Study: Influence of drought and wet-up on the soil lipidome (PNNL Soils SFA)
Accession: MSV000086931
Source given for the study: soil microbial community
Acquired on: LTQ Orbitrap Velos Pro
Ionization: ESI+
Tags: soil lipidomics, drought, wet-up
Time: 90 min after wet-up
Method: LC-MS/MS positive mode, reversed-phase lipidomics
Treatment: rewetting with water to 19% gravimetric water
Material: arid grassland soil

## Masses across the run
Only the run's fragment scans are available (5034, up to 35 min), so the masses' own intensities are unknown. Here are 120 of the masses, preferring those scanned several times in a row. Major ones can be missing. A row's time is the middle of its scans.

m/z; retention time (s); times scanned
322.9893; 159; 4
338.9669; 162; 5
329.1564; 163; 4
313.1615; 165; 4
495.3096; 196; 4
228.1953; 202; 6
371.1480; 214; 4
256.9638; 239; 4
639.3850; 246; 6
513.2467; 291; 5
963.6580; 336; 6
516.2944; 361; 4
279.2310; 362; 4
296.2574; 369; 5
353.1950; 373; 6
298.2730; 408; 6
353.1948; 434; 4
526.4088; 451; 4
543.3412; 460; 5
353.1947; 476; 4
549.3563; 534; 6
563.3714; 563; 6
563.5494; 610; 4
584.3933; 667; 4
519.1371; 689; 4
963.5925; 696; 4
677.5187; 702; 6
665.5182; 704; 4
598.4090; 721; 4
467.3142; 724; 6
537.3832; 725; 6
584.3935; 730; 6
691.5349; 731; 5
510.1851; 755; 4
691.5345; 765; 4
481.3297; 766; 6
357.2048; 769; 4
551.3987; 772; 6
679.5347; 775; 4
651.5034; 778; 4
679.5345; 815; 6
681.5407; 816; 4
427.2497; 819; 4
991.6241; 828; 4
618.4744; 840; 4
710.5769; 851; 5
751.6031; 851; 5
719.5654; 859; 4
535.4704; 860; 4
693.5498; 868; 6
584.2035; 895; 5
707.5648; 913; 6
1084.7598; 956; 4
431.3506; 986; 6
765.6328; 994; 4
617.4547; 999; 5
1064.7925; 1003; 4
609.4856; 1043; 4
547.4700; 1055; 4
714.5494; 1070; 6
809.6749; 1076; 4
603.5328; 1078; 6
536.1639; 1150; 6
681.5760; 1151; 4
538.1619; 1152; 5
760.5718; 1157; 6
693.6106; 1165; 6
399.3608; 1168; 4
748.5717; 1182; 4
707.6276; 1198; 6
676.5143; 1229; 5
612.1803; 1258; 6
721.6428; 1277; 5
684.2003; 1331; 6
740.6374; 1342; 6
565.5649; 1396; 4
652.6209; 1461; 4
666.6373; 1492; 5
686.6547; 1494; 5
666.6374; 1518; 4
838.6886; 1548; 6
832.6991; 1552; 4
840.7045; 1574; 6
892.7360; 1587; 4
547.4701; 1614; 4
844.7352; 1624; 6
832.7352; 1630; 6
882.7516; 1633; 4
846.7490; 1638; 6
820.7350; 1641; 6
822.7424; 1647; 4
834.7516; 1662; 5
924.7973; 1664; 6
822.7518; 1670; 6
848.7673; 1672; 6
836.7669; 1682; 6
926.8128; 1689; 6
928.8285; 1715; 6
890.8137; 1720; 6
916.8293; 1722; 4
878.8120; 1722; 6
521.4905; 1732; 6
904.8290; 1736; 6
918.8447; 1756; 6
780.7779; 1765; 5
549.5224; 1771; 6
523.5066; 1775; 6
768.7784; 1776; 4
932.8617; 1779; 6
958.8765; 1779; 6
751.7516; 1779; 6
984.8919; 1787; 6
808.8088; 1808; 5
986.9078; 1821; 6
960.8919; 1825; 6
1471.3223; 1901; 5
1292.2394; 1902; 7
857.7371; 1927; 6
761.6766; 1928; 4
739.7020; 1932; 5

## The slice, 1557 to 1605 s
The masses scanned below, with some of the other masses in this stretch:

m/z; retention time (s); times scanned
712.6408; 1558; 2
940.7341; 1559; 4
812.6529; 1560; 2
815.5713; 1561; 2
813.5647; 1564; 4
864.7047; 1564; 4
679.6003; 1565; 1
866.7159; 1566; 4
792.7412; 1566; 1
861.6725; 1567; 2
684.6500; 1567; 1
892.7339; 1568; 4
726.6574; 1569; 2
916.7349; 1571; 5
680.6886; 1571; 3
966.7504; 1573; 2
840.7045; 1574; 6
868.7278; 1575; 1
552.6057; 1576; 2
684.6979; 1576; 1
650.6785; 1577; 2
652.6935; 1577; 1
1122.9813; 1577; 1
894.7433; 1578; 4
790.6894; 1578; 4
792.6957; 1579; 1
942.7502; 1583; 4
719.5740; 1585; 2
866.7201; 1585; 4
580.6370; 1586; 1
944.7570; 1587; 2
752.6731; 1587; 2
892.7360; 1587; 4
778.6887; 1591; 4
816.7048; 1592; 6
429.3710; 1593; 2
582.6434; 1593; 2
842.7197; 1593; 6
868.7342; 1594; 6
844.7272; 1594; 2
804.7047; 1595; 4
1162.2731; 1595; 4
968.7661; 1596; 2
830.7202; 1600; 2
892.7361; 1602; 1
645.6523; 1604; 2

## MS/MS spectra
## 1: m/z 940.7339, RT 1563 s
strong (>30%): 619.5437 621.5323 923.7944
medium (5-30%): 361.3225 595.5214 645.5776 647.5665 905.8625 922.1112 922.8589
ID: Best ion formula, uncertain: C61H98NO6+. This scan alone may not settle the call. Confidence 0.72.
Fragment ions:
595.5214 C44H67+
619.5437 C43H71O2+
621.5323 C38H71NO5+•
645.5776 C42H77O4+

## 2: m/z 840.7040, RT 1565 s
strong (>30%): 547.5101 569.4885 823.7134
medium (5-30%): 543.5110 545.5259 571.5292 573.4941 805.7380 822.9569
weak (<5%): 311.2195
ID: Best ion formula, uncertain: C53H94NO6+. Confidence 0.71.
Fragment ions:
311.2195 C18H31O4+
543.5110 C37H67O2+
545.5259 C37H69O2+
547.5101 C39H65N+•
569.4885 C38H65O3+
571.5292 C35H71O5+

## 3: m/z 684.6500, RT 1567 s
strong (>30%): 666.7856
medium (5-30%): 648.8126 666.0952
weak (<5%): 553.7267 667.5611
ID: Likely inorganic or metal-containing ion. Confidence 0.65.

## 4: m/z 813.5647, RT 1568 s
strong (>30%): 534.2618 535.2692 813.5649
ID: Ion C53H73N4O3+, likely [M+H]+ of C53H72N4O3; structure open. Confidence 0.83.
Candidates for C53H72N4O3 [M+H]+, with the chance of each:
C=CC1=C(C)C2=NC1=CC1=NC(=CC3=C(C)C4=C(O)CC(=C5NC(=C2)C(C)C5CCC(=O)OCC=C(C)CCCC(C)CCCC(C)CCCC(C)C)C4=N3)C(CC)=C1C: 45%
something else: 55%
Fragment ions:
534.2618 C33H34N4O3+•
535.2692 C33H35N4O3+
813.5649 C53H73N4O3+ (precursor)

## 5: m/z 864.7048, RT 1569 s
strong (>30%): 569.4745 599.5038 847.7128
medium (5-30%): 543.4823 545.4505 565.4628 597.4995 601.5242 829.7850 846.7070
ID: Best ion formula, uncertain: C55H94NO6+.

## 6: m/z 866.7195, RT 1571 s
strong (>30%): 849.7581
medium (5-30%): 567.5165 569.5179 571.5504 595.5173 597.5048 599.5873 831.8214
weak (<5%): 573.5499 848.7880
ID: Best ion formula, uncertain: C55H96NO6+. Much of the strong signal is not assigned to this ion.

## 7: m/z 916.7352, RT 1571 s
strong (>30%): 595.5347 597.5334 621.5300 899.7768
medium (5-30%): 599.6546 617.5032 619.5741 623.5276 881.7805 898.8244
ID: Best ion formula, uncertain: C59H98NO6+.

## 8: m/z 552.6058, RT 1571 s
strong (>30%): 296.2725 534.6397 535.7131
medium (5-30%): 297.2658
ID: Best ion formula, uncertain: C37H78NO+. This scan alone may not settle the call.

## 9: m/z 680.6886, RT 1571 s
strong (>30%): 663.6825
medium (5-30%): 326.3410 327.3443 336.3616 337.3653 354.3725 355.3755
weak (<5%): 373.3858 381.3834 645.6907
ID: The ion is C44H90NO3+.

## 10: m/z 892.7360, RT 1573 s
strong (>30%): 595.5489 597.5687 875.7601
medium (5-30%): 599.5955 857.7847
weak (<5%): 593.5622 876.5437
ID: The ion is C57H98NO6+. This scan alone may not settle the call. Much of the strong signal is not assigned to this ion.

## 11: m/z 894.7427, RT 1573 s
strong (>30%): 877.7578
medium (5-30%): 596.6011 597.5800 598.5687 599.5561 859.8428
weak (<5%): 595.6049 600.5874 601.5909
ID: Best ion formula, uncertain: C57H98NO6+. The selected precursor is its M+2 isotope peak.

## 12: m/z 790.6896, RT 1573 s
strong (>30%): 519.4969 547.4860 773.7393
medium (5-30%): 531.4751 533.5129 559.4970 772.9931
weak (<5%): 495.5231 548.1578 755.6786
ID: Best ion formula, uncertain: C49H92NO6+.

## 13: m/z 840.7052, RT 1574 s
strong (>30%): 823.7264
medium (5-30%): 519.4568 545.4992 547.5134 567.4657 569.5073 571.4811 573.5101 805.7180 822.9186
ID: Best ion formula, uncertain: C53H94NO6+. Much of the strong signal is not assigned to this ion.

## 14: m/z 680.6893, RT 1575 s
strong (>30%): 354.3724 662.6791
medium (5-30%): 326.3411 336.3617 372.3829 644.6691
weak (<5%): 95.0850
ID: Likely the lipid Cer 44:0;O2 (C44H89NO3, [M+H]+). Confidence 0.87.
Fragment ions:
326.3411 C21H44NO+
336.3617 C23H46N+
354.3724 C23H48NO+
372.3829 C23H50NO2+
644.6691 C44H86NO+ loss of 2 H2O
662.6791 C44H88NO2+ loss of H2O

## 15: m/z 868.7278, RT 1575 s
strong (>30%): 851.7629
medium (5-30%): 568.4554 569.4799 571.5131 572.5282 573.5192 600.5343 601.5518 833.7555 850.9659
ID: Best ion formula, uncertain: C55H96NO6+. The selected precursor is its M+2 isotope peak.

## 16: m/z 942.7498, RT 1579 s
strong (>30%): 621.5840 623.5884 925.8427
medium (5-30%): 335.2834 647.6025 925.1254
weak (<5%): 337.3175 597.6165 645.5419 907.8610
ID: Best ion formula, uncertain: C61H100NO6+. This scan alone may not settle the call. Confidence 0.78.
Fragment ions:
597.6165 C39H81O3+
621.5840 C43H75NO+•
645.5419 C41H73O5+

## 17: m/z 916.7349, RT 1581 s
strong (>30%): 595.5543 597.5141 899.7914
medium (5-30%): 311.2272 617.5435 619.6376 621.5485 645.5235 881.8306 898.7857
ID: Best ion formula, uncertain: C59H98NO6+.

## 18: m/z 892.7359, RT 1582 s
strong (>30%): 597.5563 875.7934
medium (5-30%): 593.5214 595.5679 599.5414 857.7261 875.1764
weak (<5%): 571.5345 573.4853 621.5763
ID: Best ion formula, uncertain: C57H98NO6+. Confidence 0.71.
Fragment ions:
595.5679 C41H73NO+•
597.5563 C41H73O2+
599.5414 C43H69N+•

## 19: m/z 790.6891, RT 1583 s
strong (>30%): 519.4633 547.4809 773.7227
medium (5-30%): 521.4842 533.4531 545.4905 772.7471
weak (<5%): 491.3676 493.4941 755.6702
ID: Best ion formula, uncertain: C49H92NO6+. Confidence 0.73.
Fragment ions:
519.4633 C33H61NO3+•
533.4531 C34H61O4+
545.4905 C36H65O3+

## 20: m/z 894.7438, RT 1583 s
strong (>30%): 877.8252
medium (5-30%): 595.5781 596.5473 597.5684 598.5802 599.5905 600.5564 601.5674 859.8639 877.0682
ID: Best ion formula, uncertain: C57H98NO6+. The selected precursor is its M+2 isotope peak.

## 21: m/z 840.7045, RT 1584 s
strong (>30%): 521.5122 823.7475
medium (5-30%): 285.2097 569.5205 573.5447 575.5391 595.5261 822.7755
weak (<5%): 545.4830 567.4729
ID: Best ion formula, uncertain: C53H94NO6+.

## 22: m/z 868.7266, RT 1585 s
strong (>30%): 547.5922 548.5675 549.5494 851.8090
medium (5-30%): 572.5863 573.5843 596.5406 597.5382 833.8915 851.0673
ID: Best ion formula, uncertain: C55H96NO6+. The selected precursor is its M+2 isotope peak.

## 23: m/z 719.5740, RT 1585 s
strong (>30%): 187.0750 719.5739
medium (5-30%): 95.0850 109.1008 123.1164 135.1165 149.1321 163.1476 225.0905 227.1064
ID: Ion C51H75O2+, likely [M+H]+ of C51H74O2; structure open. Confidence 0.75.
Candidates for C51H74O2 [M+H]+, with the chance of each:
CC(C)=CCCC(C)=CCCC(C)=CCCC(C)=CCCC(C)=CCCC(C)=CCCC(C)=CCCC(C)CCC1=C(C)C(=O)c2ccccc2C1=O: 29%
something else: 71%
Fragment ions:
95.0850 C7H11+
109.1008 C8H13+
123.1164 C9H15+
135.1165 C10H15+
149.1321 C11H17+
163.1476 C12H19+
187.0750 C12H11O2+
225.0905 C15H13O2+
227.1064 C15H15O2+
719.5739 C51H75O2+ (precursor)

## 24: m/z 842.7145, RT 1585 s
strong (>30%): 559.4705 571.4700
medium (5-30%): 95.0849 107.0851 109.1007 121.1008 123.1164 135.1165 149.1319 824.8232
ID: Ion C53H96NO6+, likely [M+NH4]+ of C53H92O6; structure open. Confidence 0.89. Class: Glycerolipids.
Fragment ions:
95.0849 C7H11+
107.0851 C8H11+
109.1007 C8H13+
121.1008 C9H13+
123.1164 C9H15+
135.1165 C10H15+
149.1319 C11H17+
559.4705 C36H63O4+
571.4700 C37H63O4+

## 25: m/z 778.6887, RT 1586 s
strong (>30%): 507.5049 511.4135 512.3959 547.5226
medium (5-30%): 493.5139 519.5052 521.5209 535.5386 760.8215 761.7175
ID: The ion is C48H92NO6+. This scan alone may not settle the call.

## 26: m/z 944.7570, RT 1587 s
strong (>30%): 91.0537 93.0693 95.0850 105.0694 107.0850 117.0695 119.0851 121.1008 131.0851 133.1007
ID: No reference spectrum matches. Formula: undetermined. Small ions: 133.1007 C10H13+, 131.0851 C10H11+, 121.1008 C9H13+, 119.0851 C9H11+, 117.0695 C9H9+, 107.0850 C8H11+, 105.0694 C8H9+, 95.0850 C7H11+, 93.0693 C7H9+, 91.0537 C7H7+.

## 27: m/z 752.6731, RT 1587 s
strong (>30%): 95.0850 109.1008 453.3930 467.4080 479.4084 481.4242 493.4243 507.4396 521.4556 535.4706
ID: [M+NH4]+ of TG 43:1, C46H86O6 (rule-based lipid annotation).
Fragment ions:
95.0850 C7H11+
109.1008 C8H13+
453.3930 C28H53O4+
467.4080 C29H55O4+
479.4084 C30H55O4+
481.4242 C30H57O4+
493.4243 C31H57O4+
507.4396 C32H59O4+
521.4556 C33H61O4+
535.4706 C34H63O4+

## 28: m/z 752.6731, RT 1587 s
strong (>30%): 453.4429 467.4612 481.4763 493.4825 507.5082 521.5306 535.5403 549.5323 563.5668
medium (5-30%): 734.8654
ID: Best ion formula, uncertain: C46H90NO6+.

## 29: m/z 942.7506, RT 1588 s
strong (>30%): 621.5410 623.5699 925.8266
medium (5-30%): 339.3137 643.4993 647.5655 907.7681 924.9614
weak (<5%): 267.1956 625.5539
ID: Best ion formula, uncertain: C61H100NO6+.

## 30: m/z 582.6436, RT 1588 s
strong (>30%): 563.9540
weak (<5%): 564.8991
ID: Likely inorganic or metal-containing ion. This scan alone may not settle the call. Confidence 0.78.

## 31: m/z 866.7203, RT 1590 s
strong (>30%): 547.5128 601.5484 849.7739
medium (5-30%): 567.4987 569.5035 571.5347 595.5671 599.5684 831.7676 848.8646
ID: Best ion formula, uncertain: C55H96NO6+. This scan alone may not settle the call.

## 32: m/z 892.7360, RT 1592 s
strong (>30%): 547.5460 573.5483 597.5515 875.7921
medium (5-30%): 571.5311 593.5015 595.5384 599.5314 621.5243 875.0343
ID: Best ion formula, uncertain: C57H98NO6+.

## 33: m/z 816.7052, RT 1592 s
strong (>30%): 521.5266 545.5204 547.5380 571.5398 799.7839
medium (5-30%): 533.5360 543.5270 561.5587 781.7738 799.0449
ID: Best ion formula, uncertain: C51H94NO6+.

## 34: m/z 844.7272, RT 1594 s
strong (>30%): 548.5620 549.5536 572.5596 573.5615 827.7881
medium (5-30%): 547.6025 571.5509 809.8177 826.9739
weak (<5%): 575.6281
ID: Best ion formula, uncertain: C53H96NO6+. The selected precursor is its M+2 isotope peak.

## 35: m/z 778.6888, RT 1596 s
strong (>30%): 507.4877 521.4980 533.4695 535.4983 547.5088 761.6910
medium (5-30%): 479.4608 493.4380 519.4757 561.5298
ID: Best ion formula, uncertain: C48H92NO6+.

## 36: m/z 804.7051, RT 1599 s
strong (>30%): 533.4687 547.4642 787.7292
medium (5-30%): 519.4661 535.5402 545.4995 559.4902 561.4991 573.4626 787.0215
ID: The ion is C50H94NO6+. This scan alone may not settle the call.

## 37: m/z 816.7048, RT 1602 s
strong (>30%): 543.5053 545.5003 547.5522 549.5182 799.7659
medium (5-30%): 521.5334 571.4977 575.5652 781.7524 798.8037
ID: Best ion formula, uncertain: C51H94NO6+.

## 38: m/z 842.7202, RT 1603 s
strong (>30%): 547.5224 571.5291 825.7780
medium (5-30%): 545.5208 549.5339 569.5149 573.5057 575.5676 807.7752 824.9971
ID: Best ion formula, uncertain: C53H96NO6+.

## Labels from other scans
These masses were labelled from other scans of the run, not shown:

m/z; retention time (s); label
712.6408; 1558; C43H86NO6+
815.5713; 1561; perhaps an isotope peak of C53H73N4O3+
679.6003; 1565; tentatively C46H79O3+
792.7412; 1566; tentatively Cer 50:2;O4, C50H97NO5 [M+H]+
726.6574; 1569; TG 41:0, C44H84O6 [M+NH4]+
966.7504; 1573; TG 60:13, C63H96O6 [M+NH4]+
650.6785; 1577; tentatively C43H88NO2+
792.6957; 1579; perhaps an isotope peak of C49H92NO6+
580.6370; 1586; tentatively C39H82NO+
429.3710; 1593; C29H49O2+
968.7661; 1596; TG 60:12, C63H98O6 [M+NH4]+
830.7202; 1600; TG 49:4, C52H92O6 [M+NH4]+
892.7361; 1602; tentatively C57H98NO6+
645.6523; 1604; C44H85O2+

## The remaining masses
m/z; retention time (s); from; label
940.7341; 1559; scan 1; tentatively C61H98NO6+
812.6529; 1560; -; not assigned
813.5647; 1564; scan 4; probably C53H72N4O3 [M+H]+
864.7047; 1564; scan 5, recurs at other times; tentatively C55H94NO6+ (perhaps background, or a peak's tail)
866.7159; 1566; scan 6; tentatively C55H96NO6+ (the spectrum may be mixed)
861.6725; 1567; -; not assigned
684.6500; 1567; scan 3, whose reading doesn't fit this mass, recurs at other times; not assigned (perhaps background, or a peak's tail)
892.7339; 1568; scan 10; probably C57H98NO6+ (the spectrum may be mixed)
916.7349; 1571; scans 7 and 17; tentatively C59H98NO6+
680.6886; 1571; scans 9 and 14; likely Cer 44:0;O2, C44H89NO3 [M+H]+
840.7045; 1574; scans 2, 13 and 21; tentatively C53H94NO6+
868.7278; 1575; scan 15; perhaps an isotope peak of C55H96NO6+
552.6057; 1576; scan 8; tentatively C37H78NO+
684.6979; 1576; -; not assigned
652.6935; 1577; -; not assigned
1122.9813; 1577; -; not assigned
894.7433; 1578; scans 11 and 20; perhaps an isotope peak of C57H98NO6+
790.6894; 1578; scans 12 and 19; tentatively C49H92NO6+
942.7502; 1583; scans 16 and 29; tentatively C61H100NO6+
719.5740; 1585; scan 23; probably C51H74O2 [M+H]+
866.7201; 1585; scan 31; tentatively C55H96NO6+
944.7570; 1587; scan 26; not assigned
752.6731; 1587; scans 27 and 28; TG 43:1, C46H86O6 [M+NH4]+
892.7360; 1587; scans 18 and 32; tentatively C57H98NO6+
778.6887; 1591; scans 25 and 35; probably C48H92NO6+
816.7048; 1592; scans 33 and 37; tentatively C51H94NO6+
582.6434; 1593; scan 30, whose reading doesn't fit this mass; not assigned
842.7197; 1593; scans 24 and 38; probably C53H92O6 [M+NH4]+
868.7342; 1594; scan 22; perhaps an isotope peak of C55H96NO6+
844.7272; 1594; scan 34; perhaps an isotope peak of C53H96NO6+
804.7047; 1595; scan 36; probably C50H94NO6+
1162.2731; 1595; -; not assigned